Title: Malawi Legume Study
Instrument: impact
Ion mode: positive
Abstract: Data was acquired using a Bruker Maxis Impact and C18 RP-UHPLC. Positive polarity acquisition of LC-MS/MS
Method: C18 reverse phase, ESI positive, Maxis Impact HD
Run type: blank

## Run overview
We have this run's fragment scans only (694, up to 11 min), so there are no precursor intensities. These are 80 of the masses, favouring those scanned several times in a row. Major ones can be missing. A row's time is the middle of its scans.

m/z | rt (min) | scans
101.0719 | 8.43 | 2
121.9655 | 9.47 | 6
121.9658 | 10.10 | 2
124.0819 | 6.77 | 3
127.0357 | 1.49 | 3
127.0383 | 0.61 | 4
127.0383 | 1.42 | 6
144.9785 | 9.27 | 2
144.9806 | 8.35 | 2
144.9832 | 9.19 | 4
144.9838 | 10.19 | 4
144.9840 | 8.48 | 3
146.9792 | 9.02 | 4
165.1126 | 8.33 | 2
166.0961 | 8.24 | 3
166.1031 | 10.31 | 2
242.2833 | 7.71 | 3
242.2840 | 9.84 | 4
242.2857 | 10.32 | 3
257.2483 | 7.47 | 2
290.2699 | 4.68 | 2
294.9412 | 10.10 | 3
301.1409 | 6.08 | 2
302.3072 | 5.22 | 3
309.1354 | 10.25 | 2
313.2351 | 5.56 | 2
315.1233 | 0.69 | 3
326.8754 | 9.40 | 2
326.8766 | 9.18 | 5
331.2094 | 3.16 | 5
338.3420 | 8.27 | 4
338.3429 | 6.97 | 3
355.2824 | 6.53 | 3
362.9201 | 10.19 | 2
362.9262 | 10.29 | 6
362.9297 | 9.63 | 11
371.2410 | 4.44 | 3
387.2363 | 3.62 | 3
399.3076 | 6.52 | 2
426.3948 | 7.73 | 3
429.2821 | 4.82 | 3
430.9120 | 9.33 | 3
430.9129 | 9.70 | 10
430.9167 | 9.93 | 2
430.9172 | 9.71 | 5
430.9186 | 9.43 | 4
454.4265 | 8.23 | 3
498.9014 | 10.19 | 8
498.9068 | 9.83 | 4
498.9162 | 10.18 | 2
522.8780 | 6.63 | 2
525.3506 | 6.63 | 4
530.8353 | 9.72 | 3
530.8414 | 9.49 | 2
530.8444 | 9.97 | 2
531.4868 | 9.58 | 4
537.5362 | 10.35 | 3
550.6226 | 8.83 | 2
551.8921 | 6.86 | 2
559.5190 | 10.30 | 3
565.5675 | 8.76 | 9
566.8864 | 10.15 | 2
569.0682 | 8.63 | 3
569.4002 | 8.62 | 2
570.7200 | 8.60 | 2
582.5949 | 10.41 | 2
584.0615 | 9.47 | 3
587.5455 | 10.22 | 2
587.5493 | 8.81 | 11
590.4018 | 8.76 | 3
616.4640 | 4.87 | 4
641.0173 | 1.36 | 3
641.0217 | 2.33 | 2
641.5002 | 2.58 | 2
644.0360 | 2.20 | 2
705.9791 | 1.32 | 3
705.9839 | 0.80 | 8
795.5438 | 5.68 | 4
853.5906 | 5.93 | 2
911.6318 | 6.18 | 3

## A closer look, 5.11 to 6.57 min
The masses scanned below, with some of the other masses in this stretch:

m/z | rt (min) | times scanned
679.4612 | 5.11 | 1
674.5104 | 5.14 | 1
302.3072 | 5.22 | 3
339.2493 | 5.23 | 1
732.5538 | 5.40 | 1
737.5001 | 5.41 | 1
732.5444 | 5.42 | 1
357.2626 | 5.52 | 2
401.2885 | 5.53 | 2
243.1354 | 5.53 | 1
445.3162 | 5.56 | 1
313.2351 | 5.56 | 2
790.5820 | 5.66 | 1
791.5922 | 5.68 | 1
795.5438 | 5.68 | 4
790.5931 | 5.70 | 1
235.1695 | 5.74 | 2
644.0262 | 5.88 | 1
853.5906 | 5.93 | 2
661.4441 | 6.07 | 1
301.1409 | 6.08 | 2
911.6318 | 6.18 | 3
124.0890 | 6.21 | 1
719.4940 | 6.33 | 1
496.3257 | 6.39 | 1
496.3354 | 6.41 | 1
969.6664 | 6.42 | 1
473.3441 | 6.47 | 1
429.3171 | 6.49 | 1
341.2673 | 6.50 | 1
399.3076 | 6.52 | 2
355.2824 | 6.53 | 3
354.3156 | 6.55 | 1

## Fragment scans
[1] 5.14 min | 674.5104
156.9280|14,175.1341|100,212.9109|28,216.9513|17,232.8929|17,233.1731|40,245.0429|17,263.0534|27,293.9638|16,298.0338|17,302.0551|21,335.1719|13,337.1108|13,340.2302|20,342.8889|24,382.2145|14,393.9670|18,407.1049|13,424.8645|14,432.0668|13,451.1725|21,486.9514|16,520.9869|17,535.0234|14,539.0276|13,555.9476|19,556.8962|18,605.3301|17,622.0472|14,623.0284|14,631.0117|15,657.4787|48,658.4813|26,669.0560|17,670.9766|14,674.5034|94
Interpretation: Ion formula probably C33H72NO12+. This scan alone may not settle the call.

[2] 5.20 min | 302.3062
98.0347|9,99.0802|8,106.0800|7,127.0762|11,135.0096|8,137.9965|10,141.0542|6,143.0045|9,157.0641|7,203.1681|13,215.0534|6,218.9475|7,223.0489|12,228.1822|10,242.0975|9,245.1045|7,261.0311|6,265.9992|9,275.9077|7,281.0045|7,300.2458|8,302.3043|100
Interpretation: Ion formula probably C18H40NO2+.

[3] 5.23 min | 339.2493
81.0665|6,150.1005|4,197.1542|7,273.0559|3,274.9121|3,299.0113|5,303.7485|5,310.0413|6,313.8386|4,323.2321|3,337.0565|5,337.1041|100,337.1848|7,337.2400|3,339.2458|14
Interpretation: Ion formula probably C18H36NaO4+. This scan alone may not settle the call. Much of the strong signal is not assigned to this ion.

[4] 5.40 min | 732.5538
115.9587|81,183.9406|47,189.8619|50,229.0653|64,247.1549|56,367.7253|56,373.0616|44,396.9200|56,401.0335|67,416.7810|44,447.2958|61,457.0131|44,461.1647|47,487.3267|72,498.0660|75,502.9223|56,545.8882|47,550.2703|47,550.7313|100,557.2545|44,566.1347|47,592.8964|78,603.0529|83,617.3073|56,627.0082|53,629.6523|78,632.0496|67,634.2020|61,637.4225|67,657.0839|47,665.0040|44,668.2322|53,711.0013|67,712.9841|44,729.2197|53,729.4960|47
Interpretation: Ion formula probably C36H78NO13+. This scan alone may not settle the call. Much of the strong signal is not assigned to this ion.

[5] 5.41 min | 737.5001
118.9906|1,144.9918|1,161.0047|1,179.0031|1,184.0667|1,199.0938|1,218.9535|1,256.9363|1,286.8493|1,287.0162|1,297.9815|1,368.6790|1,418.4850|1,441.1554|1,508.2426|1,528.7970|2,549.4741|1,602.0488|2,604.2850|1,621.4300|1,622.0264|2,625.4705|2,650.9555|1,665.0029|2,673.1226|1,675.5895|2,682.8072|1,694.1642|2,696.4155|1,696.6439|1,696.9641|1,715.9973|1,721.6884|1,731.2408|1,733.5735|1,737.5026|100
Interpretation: Ion formula probably C36H74NaO13+. Another ion of the same compound would help confirm this.

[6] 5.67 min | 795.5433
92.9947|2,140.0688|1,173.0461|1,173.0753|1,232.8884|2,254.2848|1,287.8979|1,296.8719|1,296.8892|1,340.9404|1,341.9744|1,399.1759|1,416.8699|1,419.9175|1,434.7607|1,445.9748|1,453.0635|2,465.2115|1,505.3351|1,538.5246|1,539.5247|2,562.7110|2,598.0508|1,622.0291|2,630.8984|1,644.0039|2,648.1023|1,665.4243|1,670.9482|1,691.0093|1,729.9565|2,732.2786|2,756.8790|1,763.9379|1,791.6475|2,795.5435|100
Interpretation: Ion formula probably C39H80NaO14+. Another ion of the same compound would help confirm this.

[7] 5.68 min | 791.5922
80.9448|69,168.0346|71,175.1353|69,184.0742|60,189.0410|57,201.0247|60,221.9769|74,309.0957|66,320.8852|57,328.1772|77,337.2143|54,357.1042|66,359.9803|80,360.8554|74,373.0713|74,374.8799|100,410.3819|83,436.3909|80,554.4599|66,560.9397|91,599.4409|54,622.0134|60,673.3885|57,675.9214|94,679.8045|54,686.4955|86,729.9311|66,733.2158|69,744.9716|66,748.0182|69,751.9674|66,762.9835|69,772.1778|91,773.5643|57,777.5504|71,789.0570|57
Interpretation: Ion formula probably C42H84N2O9P+.

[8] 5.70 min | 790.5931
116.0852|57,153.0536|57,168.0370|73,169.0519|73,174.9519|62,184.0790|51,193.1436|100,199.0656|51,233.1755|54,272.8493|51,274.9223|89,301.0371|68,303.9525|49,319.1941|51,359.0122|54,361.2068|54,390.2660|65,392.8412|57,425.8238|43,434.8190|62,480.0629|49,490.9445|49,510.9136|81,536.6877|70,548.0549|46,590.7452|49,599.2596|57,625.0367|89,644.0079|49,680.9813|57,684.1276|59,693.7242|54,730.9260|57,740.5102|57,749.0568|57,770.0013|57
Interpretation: Ion formula probably C39H84NO14+. Another ion of the same compound would help confirm this. Much of the strong signal is not assigned to this ion.

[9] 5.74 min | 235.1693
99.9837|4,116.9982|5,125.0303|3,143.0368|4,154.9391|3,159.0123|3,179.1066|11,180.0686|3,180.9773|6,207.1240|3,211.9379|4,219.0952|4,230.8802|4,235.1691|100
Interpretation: Likely formula C15H22O2 ([M+H]+, ion C15H23O2+).

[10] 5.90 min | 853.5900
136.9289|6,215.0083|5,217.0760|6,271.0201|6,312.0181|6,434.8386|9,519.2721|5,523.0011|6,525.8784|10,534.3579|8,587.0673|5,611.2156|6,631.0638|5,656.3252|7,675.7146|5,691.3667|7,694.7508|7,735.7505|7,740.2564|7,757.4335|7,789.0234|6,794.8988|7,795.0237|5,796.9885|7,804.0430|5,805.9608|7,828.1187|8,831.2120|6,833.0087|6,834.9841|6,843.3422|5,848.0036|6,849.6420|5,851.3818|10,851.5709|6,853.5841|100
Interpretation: Ion formula probably C42H86NaO15+. Another ion of the same compound would help confirm this.

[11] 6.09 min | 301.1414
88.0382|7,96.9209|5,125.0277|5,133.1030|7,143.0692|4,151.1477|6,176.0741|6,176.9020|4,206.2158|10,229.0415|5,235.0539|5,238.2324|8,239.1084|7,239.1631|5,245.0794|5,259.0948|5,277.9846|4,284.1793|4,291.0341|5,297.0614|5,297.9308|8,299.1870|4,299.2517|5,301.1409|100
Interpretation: Ion formula probably C16H22NaO4+. This scan alone may not settle the call.

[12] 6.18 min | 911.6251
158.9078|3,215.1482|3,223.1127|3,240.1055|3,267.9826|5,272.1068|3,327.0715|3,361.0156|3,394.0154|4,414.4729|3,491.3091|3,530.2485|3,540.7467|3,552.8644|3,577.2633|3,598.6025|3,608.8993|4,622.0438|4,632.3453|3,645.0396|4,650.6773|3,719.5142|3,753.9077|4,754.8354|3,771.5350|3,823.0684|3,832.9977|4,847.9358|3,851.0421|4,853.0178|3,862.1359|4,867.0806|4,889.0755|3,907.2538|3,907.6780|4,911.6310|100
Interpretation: Ion formula C45H92NaO16+; adduct and structure open. Another ion of the same compound would help confirm this.

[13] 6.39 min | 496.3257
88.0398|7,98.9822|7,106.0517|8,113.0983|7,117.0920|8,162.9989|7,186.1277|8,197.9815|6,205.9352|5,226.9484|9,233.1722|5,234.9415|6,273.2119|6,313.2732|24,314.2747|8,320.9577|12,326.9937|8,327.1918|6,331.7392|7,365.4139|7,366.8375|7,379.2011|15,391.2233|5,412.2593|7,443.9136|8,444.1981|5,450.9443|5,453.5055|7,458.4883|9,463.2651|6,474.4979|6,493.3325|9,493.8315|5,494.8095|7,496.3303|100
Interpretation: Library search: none. No formula scored well.

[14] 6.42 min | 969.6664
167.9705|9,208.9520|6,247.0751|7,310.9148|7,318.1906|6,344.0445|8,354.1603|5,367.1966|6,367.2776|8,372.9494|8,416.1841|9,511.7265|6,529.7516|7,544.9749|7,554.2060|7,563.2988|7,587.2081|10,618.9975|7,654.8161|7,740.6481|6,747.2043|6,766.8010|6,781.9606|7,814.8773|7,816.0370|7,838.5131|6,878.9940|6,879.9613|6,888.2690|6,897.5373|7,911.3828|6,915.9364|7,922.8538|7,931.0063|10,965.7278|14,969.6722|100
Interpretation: Ion formula C48H98NaO17+; adduct and structure open. Another ion of the same compound would help confirm this.

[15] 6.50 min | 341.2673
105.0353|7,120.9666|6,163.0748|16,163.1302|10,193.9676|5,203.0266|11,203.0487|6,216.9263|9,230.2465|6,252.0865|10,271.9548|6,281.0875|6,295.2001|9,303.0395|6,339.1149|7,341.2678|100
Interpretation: Ion formula probably C20H37O4+. This scan alone may not settle the call.

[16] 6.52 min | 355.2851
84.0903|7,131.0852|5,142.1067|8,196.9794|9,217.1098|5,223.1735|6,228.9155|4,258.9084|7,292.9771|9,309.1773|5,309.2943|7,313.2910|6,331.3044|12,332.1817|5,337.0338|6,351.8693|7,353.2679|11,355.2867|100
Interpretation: Ion formula probably C21H39O4+. This scan alone may not settle the call.

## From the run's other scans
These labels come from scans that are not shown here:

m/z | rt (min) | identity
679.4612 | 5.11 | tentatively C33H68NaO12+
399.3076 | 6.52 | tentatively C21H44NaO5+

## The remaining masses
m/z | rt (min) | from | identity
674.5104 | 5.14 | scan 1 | tentatively C33H72NO12+
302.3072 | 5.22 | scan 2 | tentatively C18H40NO2+
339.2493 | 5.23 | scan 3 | tentatively C18H36NaO4+ (the spectrum may be mixed)
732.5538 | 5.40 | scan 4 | tentatively C36H78NO13+ (the spectrum may be mixed)
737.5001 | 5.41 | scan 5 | tentatively C36H74NaO13+
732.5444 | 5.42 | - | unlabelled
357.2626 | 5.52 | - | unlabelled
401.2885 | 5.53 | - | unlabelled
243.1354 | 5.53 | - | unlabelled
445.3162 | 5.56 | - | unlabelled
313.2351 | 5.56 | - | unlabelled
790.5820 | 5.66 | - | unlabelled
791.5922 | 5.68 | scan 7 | tentatively C42H84N2O9P+
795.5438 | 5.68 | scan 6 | tentatively C39H80NaO14+
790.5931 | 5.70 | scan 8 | tentatively C39H84NO14+ (the spectrum may be mixed)
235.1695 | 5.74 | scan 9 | probably C15H22O2 [M+H]+
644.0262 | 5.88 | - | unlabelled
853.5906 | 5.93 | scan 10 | tentatively C42H86NaO15+
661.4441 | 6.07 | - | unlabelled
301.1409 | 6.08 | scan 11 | tentatively C16H22NaO4+
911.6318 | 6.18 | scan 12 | probably C45H92NaO16+
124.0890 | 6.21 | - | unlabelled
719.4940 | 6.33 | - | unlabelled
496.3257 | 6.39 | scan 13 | unlabelled
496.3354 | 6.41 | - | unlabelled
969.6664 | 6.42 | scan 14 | probably C48H98NaO17+
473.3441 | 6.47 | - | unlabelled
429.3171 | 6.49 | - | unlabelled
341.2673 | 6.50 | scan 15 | tentatively C20H37O4+
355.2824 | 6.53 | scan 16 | tentatively C21H39O4+
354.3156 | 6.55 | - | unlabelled